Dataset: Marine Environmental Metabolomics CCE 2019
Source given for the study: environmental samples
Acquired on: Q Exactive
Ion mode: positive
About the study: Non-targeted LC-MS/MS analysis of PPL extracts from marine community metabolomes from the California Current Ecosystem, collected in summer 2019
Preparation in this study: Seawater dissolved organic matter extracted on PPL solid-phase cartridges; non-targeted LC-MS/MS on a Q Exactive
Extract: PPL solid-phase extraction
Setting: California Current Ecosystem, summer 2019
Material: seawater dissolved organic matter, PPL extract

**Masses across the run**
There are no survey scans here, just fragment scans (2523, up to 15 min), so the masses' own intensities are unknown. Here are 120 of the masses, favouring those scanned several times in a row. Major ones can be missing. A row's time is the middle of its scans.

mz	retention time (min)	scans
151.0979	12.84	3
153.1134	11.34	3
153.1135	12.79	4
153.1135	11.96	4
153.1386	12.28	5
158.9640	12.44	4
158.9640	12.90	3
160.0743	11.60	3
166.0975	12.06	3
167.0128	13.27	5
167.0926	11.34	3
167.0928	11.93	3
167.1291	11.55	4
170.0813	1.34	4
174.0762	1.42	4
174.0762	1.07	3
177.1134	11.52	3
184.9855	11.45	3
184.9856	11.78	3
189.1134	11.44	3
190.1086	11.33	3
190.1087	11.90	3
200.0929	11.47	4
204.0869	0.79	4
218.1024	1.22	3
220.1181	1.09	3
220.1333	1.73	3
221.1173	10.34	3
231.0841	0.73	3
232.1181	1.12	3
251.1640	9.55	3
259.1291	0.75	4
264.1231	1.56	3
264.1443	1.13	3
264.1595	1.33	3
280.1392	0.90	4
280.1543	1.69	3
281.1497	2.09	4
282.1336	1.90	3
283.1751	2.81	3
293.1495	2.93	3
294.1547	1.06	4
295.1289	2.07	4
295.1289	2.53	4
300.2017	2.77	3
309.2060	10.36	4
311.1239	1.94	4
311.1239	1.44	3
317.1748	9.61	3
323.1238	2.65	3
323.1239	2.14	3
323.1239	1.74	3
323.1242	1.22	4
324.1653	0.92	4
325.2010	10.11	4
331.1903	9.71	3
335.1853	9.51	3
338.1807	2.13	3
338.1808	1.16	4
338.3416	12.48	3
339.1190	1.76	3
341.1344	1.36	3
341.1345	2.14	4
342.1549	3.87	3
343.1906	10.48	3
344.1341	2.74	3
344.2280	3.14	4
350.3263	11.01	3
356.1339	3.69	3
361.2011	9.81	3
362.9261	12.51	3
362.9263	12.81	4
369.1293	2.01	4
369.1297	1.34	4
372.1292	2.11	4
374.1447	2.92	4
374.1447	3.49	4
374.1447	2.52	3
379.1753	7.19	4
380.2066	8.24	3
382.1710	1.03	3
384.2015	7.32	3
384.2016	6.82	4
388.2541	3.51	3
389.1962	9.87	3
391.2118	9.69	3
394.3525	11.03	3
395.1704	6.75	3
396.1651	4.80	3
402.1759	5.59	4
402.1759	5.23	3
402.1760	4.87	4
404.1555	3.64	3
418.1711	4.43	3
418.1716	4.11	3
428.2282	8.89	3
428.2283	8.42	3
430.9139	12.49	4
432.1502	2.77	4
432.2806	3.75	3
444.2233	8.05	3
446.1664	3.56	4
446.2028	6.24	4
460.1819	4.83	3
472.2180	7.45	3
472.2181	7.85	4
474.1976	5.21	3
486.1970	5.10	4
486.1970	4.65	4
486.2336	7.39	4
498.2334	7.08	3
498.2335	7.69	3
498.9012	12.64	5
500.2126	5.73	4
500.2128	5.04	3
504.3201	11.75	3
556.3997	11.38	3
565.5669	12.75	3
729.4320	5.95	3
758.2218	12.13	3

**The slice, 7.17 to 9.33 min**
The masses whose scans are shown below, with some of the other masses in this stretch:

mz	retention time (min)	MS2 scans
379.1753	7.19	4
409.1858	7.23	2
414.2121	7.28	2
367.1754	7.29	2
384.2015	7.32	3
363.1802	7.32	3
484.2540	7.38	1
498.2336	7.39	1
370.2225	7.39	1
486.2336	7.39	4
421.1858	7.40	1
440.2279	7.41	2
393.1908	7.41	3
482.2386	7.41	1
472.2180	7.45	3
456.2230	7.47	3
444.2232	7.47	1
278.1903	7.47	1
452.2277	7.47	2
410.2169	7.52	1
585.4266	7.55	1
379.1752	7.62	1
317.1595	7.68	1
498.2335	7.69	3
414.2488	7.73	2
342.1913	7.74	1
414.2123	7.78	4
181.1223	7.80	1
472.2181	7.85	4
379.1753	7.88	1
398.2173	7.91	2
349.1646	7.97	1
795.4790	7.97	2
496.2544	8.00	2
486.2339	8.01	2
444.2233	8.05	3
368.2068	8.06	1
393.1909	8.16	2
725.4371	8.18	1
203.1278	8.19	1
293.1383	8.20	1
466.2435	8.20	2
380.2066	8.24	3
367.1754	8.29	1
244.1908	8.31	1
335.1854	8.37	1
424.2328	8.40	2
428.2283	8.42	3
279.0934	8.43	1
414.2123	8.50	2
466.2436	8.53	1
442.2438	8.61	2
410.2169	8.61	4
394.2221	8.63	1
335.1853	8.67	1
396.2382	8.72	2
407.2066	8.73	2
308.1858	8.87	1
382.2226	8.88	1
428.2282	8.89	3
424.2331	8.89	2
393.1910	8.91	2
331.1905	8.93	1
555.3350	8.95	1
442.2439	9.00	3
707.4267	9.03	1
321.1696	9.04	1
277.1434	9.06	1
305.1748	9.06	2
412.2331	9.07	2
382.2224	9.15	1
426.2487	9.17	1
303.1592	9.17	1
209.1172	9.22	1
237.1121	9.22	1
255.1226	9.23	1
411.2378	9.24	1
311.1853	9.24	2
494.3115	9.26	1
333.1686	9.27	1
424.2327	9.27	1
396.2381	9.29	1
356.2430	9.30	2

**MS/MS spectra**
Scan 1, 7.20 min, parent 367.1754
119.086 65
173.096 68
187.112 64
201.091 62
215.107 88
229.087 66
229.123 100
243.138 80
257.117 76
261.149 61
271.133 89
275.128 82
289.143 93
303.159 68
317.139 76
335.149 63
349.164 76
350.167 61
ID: Ion formula C19H27O7+; adduct and structure open.
Peak formulas, by exact mass:
  335.149 = C18H23O6+ loss of CH4O
  317.139 = C18H21O5+
  303.159 = C18H23O4+ loss of CH2O2 + H2O
  289.143 = C17H21O4+ loss of C2H6O3
  275.128 = C16H19O4+ loss of C3H8O3
  271.133 = C17H19O3+
  261.149 = C16H21O3+
  243.138 = C16H19O2+
  229.123 = C15H17O2+
  215.107 = C14H15O2+
  201.091 = C13H13O2+
  187.112 = C13H15O+
  173.096 = C12H13O+
  119.086 = C9H11+

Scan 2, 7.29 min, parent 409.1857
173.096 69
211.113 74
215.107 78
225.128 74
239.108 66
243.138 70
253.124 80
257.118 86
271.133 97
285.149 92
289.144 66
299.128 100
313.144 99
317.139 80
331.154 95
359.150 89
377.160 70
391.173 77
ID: Ion formula C21H29O8+; adduct and structure open.
Peak formulas, by exact mass:
  377.160 = C20H25O7+ loss of CH4O
  359.150 = C20H23O6+
  317.139 = C18H21O5+ loss of C3H8O3
  313.144 = C19H21O4+
  299.128 = C18H19O4+
  289.144 = C17H21O4+
  285.149 = C18H21O3+
  271.133 = C17H19O3+
  257.118 = C16H17O3+
  243.138 = C16H19O2+
  225.128 = C16H17O+
  215.107 = C14H15O2+
  211.113 = C15H15O+
  173.096 = C12H13O+

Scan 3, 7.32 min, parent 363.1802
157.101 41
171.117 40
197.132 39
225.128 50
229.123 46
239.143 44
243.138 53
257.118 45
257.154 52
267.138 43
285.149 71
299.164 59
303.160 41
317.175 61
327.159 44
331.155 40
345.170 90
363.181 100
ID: Ion formula C20H27O6+; adduct and structure open.
Peak formulas, by exact mass:
  363.181 = C20H27O6+ precursor
  345.170 = C20H25O5+ loss of H2O
  331.155 = C19H23O5+ loss of CH4O
  327.159 = C20H23O4+ loss of 2 H2O
  317.175 = C19H25O4+ loss of CH2O2
  303.160 = C18H23O4+ loss of C2H4O2
  299.164 = C19H23O3+ loss of CH2O2 + H2O
  285.149 = C18H21O3+ loss of C2H6O3
  267.138 = C18H19O2+
  257.154 = C17H21O2+
  257.118 = C16H17O3+
  243.138 = C16H19O2+
  239.143 = C17H19O+
  229.123 = C15H17O2+
  225.128 = C16H17O+
  197.132 = C15H17+
  171.117 = C13H15+
  157.101 = C12H13+

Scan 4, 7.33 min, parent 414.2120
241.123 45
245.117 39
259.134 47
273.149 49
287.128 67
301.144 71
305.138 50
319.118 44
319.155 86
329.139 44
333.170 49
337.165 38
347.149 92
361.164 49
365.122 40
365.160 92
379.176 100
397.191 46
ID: C20H32NO8+; most likely C20H28O8 as [M+NH4]+. No structure assigned.
Peak formulas, by exact mass:
  379.176 = C20H27O7+ loss of H2O + NH3
  365.160 = C19H25O7+
  347.149 = C19H23O6+
  333.170 = C19H25O5+
  329.139 = C19H21O5+
  319.155 = C18H23O5+
  305.138 = C17H21O5+
  301.144 = C18H21O4+
  287.128 = C17H19O4+
  273.149 = C17H21O3+

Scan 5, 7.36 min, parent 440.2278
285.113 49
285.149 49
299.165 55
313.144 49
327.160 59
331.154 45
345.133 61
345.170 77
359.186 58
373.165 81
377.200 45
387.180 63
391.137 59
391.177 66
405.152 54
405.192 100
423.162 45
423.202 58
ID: C22H34NO8+; most likely C22H30O8 as [M+NH4]+. No structure assigned.
Peak formulas, by exact mass:
  423.202 = C22H31O8+ loss of NH3
  405.192 = C22H29O7+ loss of H2O + NH3
  391.177 = C21H27O7+
  373.165 = C21H25O6+
  359.186 = C21H27O5+
  345.170 = C20H25O5+
  331.154 = C19H23O5+
  327.160 = C20H23O4+
  313.144 = C19H21O4+
  299.165 = C19H23O3+

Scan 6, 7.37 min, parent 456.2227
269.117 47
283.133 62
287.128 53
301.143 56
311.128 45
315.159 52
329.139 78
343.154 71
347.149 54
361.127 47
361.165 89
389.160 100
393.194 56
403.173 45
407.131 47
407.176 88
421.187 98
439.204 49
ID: C22H34NO9+; most likely C22H30O9 as [M+NH4]+. No structure assigned.
Peak formulas, by exact mass:
  421.187 = C22H29O8+ loss of H2O + NH3
  389.160 = C21H25O7+
  361.165 = C20H25O6+
  347.149 = C19H23O6+
  343.154 = C20H23O5+
  329.139 = C19H21O5+
  315.159 = C19H23O4+
  311.128 = C19H19O4+

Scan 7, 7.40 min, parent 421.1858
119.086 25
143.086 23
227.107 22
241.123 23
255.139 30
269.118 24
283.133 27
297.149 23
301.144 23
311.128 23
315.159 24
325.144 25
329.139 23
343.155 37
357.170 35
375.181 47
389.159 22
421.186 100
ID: Ion formula C22H29O8+; adduct and structure open.
Peak formulas, by exact mass:
  421.186 = C22H29O8+ precursor
  375.181 = C21H27O6+ loss of CH2O2
  357.170 = C21H25O5+ loss of CH2O2 + H2O
  343.155 = C20H23O5+ loss of C2H6O3
  329.139 = C19H21O5+ loss of C3H8O3
  325.144 = C20H21O4+
  315.159 = C19H23O4+
  311.128 = C19H19O4+
  301.144 = C18H21O4+
  297.149 = C19H21O3+
  283.133 = C18H19O3+
  269.118 = C17H17O3+
  255.139 = C17H19O2+
  241.123 = C16H17O2+
  227.107 = C15H15O2+
  143.086 = C11H11+
  119.086 = C9H11+

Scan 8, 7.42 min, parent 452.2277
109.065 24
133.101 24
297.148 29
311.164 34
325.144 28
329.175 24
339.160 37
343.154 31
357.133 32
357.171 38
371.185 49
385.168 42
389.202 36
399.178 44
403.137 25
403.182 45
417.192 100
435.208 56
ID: C23H34NO8+; most likely C23H30O8 as [M+NH4]+. No structure assigned. Likely class: Prenol lipids.
Peak formulas, by exact mass:
  417.192 = C23H29O7+ loss of H2O + NH3
  357.171 = C21H25O5+
  343.154 = C20H23O5+
  339.160 = C21H23O4+
  329.175 = C20H25O4+
  325.144 = C20H21O4+
  311.164 = C20H23O3+
  133.101 = C10H13+
  109.065 = C7H9O+

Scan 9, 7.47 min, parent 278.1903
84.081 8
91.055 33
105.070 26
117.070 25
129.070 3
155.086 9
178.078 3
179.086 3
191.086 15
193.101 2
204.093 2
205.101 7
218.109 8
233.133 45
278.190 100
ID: Ion formula C20H24N+; adduct and structure open. Likely class: Dibenzocycloheptenes.
Peak formulas, by exact mass:
  278.190 = C20H24N+ precursor
  233.133 = C18H17+ loss of C2H7N
  218.109 = C17H14+•
  205.101 = C16H13+ loss of C4H11N
  191.086 = C15H11+ loss of C5H13N
  179.086 = C14H11+ loss of C6H13N
  155.086 = C12H11+
  129.070 = C10H9+
  117.070 = C9H9+
  105.070 = C8H9+
  91.055 = C7H7+
  84.081 = C5H10N+

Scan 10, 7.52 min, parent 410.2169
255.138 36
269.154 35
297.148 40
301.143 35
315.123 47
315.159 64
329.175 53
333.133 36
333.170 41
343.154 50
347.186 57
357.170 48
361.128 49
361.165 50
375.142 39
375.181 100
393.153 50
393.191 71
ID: C21H32NO7+; most likely C21H28O7 as [M+NH4]+. No structure assigned.
Peak formulas, by exact mass:
  393.191 = C21H29O7+ loss of NH3
  375.181 = C21H27O6+ loss of H2O + NH3
  361.165 = C20H25O6+
  357.170 = C21H25O5+ loss of 2 H2O + NH3
  347.186 = C20H27O5+ loss of CH5NO2
  343.154 = C20H23O5+
  333.170 = C19H25O5+ loss of C2H7NO2
  315.159 = C19H23O4+
  297.148 = C19H21O3+
  269.154 = C18H21O2+

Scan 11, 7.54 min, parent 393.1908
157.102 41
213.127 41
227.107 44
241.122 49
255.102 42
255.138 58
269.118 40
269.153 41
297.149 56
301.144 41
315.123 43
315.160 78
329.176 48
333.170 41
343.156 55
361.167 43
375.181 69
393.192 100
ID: Ion formula C21H29O7+; adduct and structure open.
Peak formulas, by exact mass:
  393.192 = C21H29O7+ precursor
  375.181 = C21H27O6+ loss of H2O
  343.156 = C20H23O5+
  333.170 = C19H25O5+ loss of C2H4O2
  329.176 = C20H25O4+ loss of CH2O2 + H2O
  315.160 = C19H23O4+ loss of C2H6O3
  315.123 = C18H19O5+
  301.144 = C18H21O4+ loss of C3H8O3
  297.149 = C19H21O3+
  255.138 = C17H19O2+
  241.122 = C16H17O2+
  227.107 = C15H15O2+
  213.127 = C15H17O+
  157.102 = C12H13+

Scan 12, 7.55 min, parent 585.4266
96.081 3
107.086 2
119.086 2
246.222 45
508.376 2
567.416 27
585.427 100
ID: Ion formula C35H57N2O5+; adduct and structure open.
Peak formulas, by exact mass:
  585.427 = C35H57N2O5+ precursor
  567.416 = C35H55N2O4+ loss of H2O
  246.222 = C17H28N+
  96.081 = C6H10N+

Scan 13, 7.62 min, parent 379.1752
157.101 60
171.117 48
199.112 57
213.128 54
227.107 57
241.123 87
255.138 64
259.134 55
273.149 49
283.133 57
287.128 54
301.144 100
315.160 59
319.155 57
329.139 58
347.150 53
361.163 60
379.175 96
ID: Ion formula C20H27O7+; adduct and structure open.
Peak formulas, by exact mass:
  379.175 = C20H27O7+ precursor
  347.150 = C19H23O6+ loss of CH4O
  329.139 = C19H21O5+
  319.155 = C18H23O5+ loss of C2H4O2
  315.160 = C19H23O4+ loss of CH2O2 + H2O
  301.144 = C18H21O4+ loss of C2H6O3
  287.128 = C17H19O4+ loss of C3H8O3
  283.133 = C18H19O3+
  273.149 = C17H21O3+
  259.134 = C16H19O3+
  255.138 = C17H19O2+
  241.123 = C16H17O2+
  227.107 = C15H15O2+
  213.128 = C15H17O+
  199.112 = C14H15O+
  171.117 = C13H15+
  157.101 = C12H13+

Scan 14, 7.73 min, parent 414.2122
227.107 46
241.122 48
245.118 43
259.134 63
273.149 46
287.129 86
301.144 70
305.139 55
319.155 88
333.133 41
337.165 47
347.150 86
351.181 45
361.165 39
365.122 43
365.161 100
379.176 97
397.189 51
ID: C20H32NO8+; most likely C20H28O8 as [M+NH4]+. No structure assigned.
Peak formulas, by exact mass:
  379.176 = C20H27O7+ loss of H2O + NH3
  365.161 = C19H25O7+
  361.165 = C20H25O6+ loss of 2 H2O + NH3
  351.181 = C19H27O6+ loss of CH5NO2
  347.150 = C19H23O6+
  337.165 = C18H25O6+ loss of C2H7NO2
  333.133 = C18H21O6+
  319.155 = C18H23O5+
  305.139 = C17H21O5+
  301.144 = C18H21O4+
  287.129 = C17H19O4+
  273.149 = C17H21O3+
  227.107 = C15H15O2+

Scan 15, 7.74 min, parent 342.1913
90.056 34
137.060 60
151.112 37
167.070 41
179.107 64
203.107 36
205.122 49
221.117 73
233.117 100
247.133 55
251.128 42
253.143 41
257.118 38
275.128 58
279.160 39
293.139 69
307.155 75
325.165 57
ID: Ion formula C17H28NO6+; adduct and structure open.
Peak formulas, by exact mass:
  325.165 = C17H25O6+ loss of NH3
  307.155 = C17H23O5+ loss of H2O + NH3
  293.139 = C16H21O5+
  279.160 = C16H23O4+ loss of CH5NO2
  275.128 = C16H19O4+
  257.118 = C16H17O3+
  253.143 = C14H21O4+ loss of C3H7NO2
  251.128 = C14H19O4+ loss of C3H9NO2
  247.133 = C15H19O3+
  233.117 = C14H17O3+
  221.117 = C13H17O3+
  205.122 = C13H17O2+
  179.107 = C11H15O2+
  167.070 = C9H11O3+
  151.112 = C10H15O+
  137.060 = C8H9O2+

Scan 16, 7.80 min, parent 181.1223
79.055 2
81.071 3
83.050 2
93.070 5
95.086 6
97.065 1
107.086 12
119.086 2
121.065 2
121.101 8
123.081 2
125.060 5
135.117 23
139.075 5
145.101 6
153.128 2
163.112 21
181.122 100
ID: Putatively Dihydroactinidiolide (C11H16O2, [M+H]+): CC1(C)CCCC2(C)OC(=O)C=C12 A positional isomer or stereoisomer could give the same spectrum. (Organoheterocyclic compounds > Benzofurans).
Peak formulas, by exact mass:
  181.122 = C11H17O2+ precursor
  163.112 = C11H15O+ loss of H2O
  153.128 = C10H17O+ loss of CO
  145.101 = C11H13+ loss of 2 H2O
  139.075 = C8H11O2+ loss of C3H6
  135.117 = C10H15+ loss of CH2O2
  125.060 = C7H9O2+ loss of C4H8
  123.081 = C8H11O+ loss of C3H6O
  121.101 = C9H13+ loss of C2H4O2
  121.065 = C8H9O+ loss of C3H8O
  119.086 = C9H11+ loss of C2H6O2
  107.086 = C8H11+ loss of C3H6O2
  97.065 = C6H9O+ loss of C5H8O
  95.086 = C7H11+ loss of C4H6O2
  93.070 = C7H9+ loss of C4H8O2
  81.071 = C6H9+
  79.055 = C6H7+

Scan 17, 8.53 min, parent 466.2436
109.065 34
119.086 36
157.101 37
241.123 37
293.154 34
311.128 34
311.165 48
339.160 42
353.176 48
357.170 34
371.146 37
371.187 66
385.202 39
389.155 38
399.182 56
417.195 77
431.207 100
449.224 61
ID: C24H36NO8+; most likely C24H32O8 as [M+NH4]+. No structure assigned.
Peak formulas, by exact mass:
  431.207 = C24H31O7+ loss of H2O + NH3
  399.182 = C23H27O6+
  385.202 = C23H29O5+
  371.187 = C22H27O5+
  353.176 = C22H25O4+
  339.160 = C21H23O4+
  241.123 = C16H17O2+
  157.101 = C12H13+
  119.086 = C9H11+
  109.065 = C7H9O+

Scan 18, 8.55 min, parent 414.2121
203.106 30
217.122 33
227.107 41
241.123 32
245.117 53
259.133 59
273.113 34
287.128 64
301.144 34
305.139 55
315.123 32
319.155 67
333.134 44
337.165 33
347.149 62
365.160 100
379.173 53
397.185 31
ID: C20H32NO8+; most likely C20H28O8 as [M+NH4]+. No structure assigned.
Peak formulas, by exact mass:
  365.160 = C19H25O7+
  347.149 = C19H23O6+
  337.165 = C18H25O6+ loss of C2H7NO2
  333.134 = C18H21O6+
  319.155 = C18H23O5+
  315.123 = C18H19O5+
  305.139 = C17H21O5+
  301.144 = C18H21O4+
  287.128 = C17H19O4+
  227.107 = C15H15O2+
  217.122 = C14H17O2+
  203.106 = C13H15O2+

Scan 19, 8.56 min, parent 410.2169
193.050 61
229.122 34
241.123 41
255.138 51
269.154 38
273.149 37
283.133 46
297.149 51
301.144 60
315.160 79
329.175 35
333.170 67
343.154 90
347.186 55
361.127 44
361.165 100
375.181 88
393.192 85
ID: C21H32NO7+; most likely C21H28O7 as [M+NH4]+. No structure assigned.
Peak formulas, by exact mass:
  393.192 = C21H29O7+ loss of NH3
  375.181 = C21H27O6+ loss of H2O + NH3
  361.165 = C20H25O6+
  347.186 = C20H27O5+ loss of CH5NO2
  343.154 = C20H23O5+
  333.170 = C19H25O5+ loss of C2H7NO2
  329.175 = C20H25O4+
  315.160 = C19H23O4+
  301.144 = C18H21O4+
  297.149 = C19H21O3+
  283.133 = C18H19O3+
  273.149 = C17H21O3+
  269.154 = C18H21O2+
  229.122 = C15H17O2+
  193.050 = C10H9O4+

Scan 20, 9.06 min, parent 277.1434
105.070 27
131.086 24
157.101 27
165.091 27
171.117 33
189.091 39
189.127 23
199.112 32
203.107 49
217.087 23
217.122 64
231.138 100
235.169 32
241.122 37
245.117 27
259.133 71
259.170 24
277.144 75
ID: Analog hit: Psilostachyin B | C=C1C(=O)OC2C1CCC(C)=C1CCC(=O)OC12C | [M+H]+ | delta +14.0157 | +CH2. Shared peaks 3, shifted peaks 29. Formula C16H20O4, [M+H]+. The scaffold is a hypothesis.
Peak formulas, by exact mass:
  277.144 = C16H21O4+ precursor
  259.133 = C16H19O3+ loss of H2O
  245.117 = C15H17O3+ loss of CH4O
  241.122 = C16H17O2+ loss of 2 H2O
  231.138 = C15H19O2+ loss of CH2O2
  217.122 = C14H17O2+ loss of C2H4O2
  217.087 = C13H13O3+ loss of C3H8O
  203.107 = C13H15O2+ loss of C3H6O2
  199.112 = C14H15O+ loss of C2H6O3
  189.127 = C13H17O+ loss of C3H4O3
  189.091 = C12H13O2+ loss of C4H8O2
  171.117 = C13H15+
  157.101 = C12H13+
  131.086 = C10H11+
  105.070 = C8H9+

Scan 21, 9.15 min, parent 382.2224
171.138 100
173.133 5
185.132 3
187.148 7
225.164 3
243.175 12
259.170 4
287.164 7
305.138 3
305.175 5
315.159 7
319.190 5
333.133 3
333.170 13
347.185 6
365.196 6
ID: C20H32NO6+; most likely C20H28O6 as [M+NH4]+. No structure assigned.
Peak formulas, by exact mass:
  347.185 = C20H27O5+ loss of H2O + NH3
  333.170 = C19H25O5+
  315.159 = C19H23O4+
  305.175 = C18H25O4+ loss of C2H7NO2
  243.175 = C17H23O+
  187.148 = C14H19+
  173.133 = C13H17+
  171.138 = C10H19O2+

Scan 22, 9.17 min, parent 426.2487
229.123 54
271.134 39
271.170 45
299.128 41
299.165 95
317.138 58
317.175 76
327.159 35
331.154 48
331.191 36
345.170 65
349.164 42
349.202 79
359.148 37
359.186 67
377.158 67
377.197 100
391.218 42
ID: C22H36NO7+; most likely C22H32O7 as [M+NH4]+. No structure assigned.
Peak formulas, by exact mass:
  377.197 = C21H29O6+
  359.186 = C21H27O5+
  349.202 = C20H29O5+ loss of C2H7NO2
  345.170 = C20H25O5+
  331.191 = C20H27O4+
  327.159 = C20H23O4+
  317.175 = C19H25O4+
  299.165 = C19H23O3+
  229.123 = C15H17O2+

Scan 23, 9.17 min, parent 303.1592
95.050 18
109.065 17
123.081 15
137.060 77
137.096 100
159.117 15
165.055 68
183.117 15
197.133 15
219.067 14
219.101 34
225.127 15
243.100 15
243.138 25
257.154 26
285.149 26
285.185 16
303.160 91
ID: Ion formula C18H23O4+; adduct and structure open.
Peak formulas, by exact mass:
  303.160 = C18H23O4+ precursor
  285.149 = C18H21O3+ loss of H2O
  257.154 = C17H21O2+ loss of CH2O2
  243.138 = C16H19O2+ loss of C2H4O2
  225.127 = C16H17O+ loss of C2H6O3
  219.101 = C13H15O3+ loss of C5H8O
  197.133 = C15H17+
  183.117 = C14H15+
  165.055 = C9H9O3+
  159.117 = C12H15+
  137.096 = C9H13O+
  137.060 = C8H9O2+
  123.081 = C8H11O+
  109.065 = C7H9O+
  95.050 = C6H7O+

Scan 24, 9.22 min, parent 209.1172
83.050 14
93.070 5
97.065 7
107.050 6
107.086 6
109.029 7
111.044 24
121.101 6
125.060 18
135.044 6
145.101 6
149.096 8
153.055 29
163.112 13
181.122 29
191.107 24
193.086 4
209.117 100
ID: Ion formula C12H17O3+; adduct and structure open.
Peak formulas, by exact mass:
  209.117 = C12H17O3+ precursor
  193.086 = C11H13O3+ loss of CH4
  191.107 = C12H15O2+ loss of H2O
  181.122 = C11H17O2+ loss of CO
  163.112 = C11H15O+ loss of CH2O2
  153.055 = C8H9O3+ loss of C4H8
  149.096 = C10H13O+ loss of C2H4O2
  145.101 = C11H13+ loss of CH2O2 + H2O
  135.044 = C8H7O2+ loss of C4H10O
  125.060 = C7H9O2+ loss of C5H8O
  121.101 = C9H13+ loss of C3H4O3
  111.044 = C6H7O2+ loss of C6H10O
  109.029 = C6H5O2+
  107.086 = C8H11+
  107.050 = C7H7O+
  97.065 = C6H9O+
  93.070 = C7H9+
  83.050 = C5H7O+

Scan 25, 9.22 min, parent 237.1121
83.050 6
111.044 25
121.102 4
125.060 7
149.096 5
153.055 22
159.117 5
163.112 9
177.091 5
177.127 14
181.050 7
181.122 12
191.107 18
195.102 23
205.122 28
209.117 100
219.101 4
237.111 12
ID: Ion formula C13H17O4+; adduct and structure open.
Peak formulas, by exact mass:
  237.111 = C13H17O4+ precursor
  209.117 = C12H17O3+ loss of CO
  195.102 = C11H15O3+ loss of C2H2O
  191.107 = C12H15O2+ loss of CH2O2
  181.122 = C11H17O2+ loss of C2O2
  181.050 = C9H9O4+ loss of C4H8
  177.091 = C11H13O2+ loss of C2H4O2
  163.112 = C11H15O+ loss of C2H2O3
  159.117 = C12H15+ loss of CH2O4
  153.055 = C8H9O3+ loss of C5H8O
  149.096 = C10H13O+ loss of C3H4O3
  125.060 = C7H9O2+
  121.102 = C9H13+
  111.044 = C6H7O2+
  83.050 = C5H7O+

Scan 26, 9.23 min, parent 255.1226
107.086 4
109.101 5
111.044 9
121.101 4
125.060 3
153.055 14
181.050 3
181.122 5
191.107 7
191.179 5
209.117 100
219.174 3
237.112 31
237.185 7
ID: C13H19O5+; most likely C13H18O5 as [M+H]+. No structure assigned.
Peak formulas, by exact mass:
  237.112 = C13H17O4+ loss of H2O
  209.117 = C12H17O3+ loss of CH2O2
  191.107 = C12H15O2+ loss of CH2O2 + H2O
  181.122 = C11H17O2+ loss of C2H2O3
  153.055 = C8H9O3+
  121.101 = C9H13+
  111.044 = C6H7O2+
  109.101 = C8H13+
  107.086 = C8H11+

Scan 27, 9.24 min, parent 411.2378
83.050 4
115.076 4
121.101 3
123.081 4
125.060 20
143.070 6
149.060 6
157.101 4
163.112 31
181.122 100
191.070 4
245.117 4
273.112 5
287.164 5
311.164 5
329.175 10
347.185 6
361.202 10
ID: C22H35O7+; most likely C22H34O7 as [M+H]+. No structure assigned.
Peak formulas, by exact mass:
  361.202 = C21H29O5+
  347.185 = C20H27O5+
  181.122 = C11H17O2+
  163.112 = C11H15O+
  149.060 = C9H9O2+
  143.070 = C7H11O3+
  125.060 = C7H9O2+
  123.081 = C8H11O+
  115.076 = C6H11O2+
  83.050 = C5H7O+

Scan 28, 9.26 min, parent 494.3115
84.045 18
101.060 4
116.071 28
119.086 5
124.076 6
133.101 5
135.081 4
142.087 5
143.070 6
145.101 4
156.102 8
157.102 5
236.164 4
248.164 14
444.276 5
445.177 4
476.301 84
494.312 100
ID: Ion formula C27H44NO7+; adduct and structure open.
Peak formulas, by exact mass:
  494.312 = C27H44NO7+ precursor
  476.301 = C27H42NO6+ loss of H2O
  444.276 = C26H38NO5+
  248.164 = C15H22NO2+
  236.164 = C14H22NO2+
  157.102 = C12H13+
  156.102 = C8H14NO2+
  145.101 = C11H13+
  143.070 = C7H11O3+
  142.087 = C7H12NO2+
  135.081 = C9H11O+
  133.101 = C10H13+
  124.076 = C7H10NO+
  119.086 = C9H11+
  116.071 = C5H10NO2+
  101.060 = C5H9O2+
  84.045 = C4H6NO+

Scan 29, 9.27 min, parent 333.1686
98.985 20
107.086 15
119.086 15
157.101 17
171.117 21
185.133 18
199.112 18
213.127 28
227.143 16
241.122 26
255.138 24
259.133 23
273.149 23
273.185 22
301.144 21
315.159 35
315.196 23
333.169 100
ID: Ion formula C19H25O5+; adduct and structure open.
Peak formulas, by exact mass:
  333.169 = C19H25O5+ precursor
  315.159 = C19H23O4+ loss of H2O
  301.144 = C18H21O4+ loss of CH4O
  273.149 = C17H21O3+ loss of C2H4O2
  259.133 = C16H19O3+ loss of C3H6O2
  255.138 = C17H19O2+ loss of C2H6O3
  241.122 = C16H17O2+ loss of C3H8O3
  227.143 = C16H19O+
  213.127 = C15H17O+
  199.112 = C14H15O+
  185.133 = C14H17+
  171.117 = C13H15+
  157.101 = C12H13+
  119.086 = C9H11+
  107.086 = C8H11+

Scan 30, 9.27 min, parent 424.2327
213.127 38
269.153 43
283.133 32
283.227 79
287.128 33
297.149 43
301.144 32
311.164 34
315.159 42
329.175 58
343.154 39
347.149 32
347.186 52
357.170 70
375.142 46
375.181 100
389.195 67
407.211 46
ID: C22H34NO7+; most likely C22H30O7 as [M+NH4]+. No structure assigned.
Peak formulas, by exact mass:
  375.181 = C21H27O6+
  357.170 = C21H25O5+
  347.186 = C20H27O5+ loss of C2H7NO2
  347.149 = C19H23O6+
  343.154 = C20H23O5+
  329.175 = C20H25O4+
  315.159 = C19H23O4+
  311.164 = C20H23O3+
  297.149 = C19H21O3+
  283.227 = C17H31O3+
  213.127 = C15H17O+

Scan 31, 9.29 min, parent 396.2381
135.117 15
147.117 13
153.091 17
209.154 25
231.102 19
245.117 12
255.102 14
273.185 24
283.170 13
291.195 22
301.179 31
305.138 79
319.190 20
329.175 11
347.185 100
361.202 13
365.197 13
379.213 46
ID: C21H34NO6+; most likely C21H30O6 as [M+NH4]+. No structure assigned.
Peak formulas, by exact mass:
  379.213 = C21H31O6+ loss of NH3
  365.197 = C20H29O6+ loss of CH5N
  361.202 = C21H29O5+ loss of H2O + NH3
  347.185 = C20H27O5+
  329.175 = C20H25O4+
  319.190 = C19H27O4+ loss of C2H7NO2
  283.170 = C19H23O2+
  273.185 = C18H25O2+
  209.154 = C13H21O2+
  153.091 = C9H13O2+
  147.117 = C11H15+
  135.117 = C10H15+

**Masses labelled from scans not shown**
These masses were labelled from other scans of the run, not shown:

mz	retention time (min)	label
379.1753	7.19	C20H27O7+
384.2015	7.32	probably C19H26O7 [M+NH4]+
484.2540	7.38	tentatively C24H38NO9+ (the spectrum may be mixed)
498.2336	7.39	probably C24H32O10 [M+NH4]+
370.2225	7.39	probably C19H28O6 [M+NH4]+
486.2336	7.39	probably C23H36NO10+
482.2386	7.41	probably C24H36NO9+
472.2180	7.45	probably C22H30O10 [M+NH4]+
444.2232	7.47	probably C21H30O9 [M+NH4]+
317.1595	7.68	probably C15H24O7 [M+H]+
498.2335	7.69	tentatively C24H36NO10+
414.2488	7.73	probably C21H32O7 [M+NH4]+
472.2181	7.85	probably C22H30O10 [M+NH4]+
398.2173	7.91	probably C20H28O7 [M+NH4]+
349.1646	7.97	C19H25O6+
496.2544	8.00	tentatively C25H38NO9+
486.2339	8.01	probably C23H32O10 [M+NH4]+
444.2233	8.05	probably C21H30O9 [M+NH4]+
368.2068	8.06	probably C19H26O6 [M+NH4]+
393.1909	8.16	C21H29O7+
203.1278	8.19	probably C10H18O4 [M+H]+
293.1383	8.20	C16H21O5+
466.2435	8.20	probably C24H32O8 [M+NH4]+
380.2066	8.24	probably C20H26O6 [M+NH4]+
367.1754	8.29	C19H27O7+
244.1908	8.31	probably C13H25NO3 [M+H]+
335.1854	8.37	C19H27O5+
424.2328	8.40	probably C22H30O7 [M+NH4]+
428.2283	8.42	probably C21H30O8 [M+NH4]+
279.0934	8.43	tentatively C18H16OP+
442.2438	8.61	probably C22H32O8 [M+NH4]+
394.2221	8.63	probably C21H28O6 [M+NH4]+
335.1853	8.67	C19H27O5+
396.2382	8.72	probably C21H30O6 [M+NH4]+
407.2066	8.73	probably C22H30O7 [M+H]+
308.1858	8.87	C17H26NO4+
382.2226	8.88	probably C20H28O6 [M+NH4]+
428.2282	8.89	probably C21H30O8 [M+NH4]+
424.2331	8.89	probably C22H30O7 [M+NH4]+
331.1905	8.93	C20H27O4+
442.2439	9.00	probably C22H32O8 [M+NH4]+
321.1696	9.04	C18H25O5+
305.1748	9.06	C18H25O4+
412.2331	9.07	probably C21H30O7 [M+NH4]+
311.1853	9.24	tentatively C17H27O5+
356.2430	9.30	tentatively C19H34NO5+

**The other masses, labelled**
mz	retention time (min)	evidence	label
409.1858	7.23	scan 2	C21H29O8+
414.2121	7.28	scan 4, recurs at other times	probably C20H28O8 [M+NH4]+ (perhaps background, or a peak's tail)
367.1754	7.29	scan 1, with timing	probably [M+H]+ of the molecule that gives 384.2015 (C19H26O7)
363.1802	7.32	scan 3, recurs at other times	C20H27O6+ (perhaps background, or a peak's tail)
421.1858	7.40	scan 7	C22H29O8+
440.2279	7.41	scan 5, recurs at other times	probably C22H30O8 [M+NH4]+ (perhaps background, or a peak's tail)
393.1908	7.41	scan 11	C21H29O7+
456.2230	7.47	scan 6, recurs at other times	probably C22H30O9 [M+NH4]+ (perhaps background, or a peak's tail)
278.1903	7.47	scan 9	C20H24N+
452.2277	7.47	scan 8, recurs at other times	probably C23H30O8 [M+NH4]+ (perhaps background, or a peak's tail)
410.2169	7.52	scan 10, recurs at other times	probably C21H28O7 [M+NH4]+ (perhaps background, or a peak's tail)
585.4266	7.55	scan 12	C35H57N2O5+
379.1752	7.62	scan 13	C20H27O7+
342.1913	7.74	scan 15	C17H28NO6+
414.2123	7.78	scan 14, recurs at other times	probably C20H28O8 [M+NH4]+ (perhaps background, or a peak's tail)
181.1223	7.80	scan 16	putatively Dihydroactinidiolide, C11H16O2 [M+H]+
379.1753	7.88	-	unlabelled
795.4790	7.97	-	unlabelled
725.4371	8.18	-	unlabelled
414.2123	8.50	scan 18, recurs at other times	probably C20H28O8 [M+NH4]+ (perhaps background, or a peak's tail)
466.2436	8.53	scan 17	probably C24H32O8 [M+NH4]+
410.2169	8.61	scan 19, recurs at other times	probably C21H28O7 [M+NH4]+ (perhaps background, or a peak's tail)
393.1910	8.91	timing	probably [M+H-H2O]+ of the molecule that gives 428.2282 (C21H30O8)
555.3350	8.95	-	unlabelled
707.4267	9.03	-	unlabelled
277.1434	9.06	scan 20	probably C16H20O4 [M+H]+
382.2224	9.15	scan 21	probably C20H28O6 [M+NH4]+
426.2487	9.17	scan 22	probably C22H32O7 [M+NH4]+
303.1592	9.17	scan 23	C18H23O4+
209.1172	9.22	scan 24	C12H17O3+
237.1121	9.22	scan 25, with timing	probably [M+H-H2O]+ of the molecule that gives 255.1226 (C13H18O5)
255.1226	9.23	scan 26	probably C13H18O5 [M+H]+
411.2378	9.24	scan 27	probably C22H34O7 [M+H]+
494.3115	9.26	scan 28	C27H44NO7+
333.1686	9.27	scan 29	C19H25O5+
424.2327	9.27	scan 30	probably C22H30O7 [M+NH4]+
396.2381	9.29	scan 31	probably C21H30O6 [M+NH4]+

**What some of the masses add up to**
- At 7.32 min, 2 masses probably come from one molecule, C19H26O7: 384.2015 [M+NH4]+ and 367.1754 [M+H]+.
- At 8.89 min, 2 masses probably come from one molecule, C21H30O8: 428.2282 [M+NH4]+ and 393.1910 [M+H-H2O]+.
- At 9.23 min, 2 masses probably come from one molecule, C13H18O5: 255.1226 [M+H]+ and 237.1121 [M+H-H2O]+.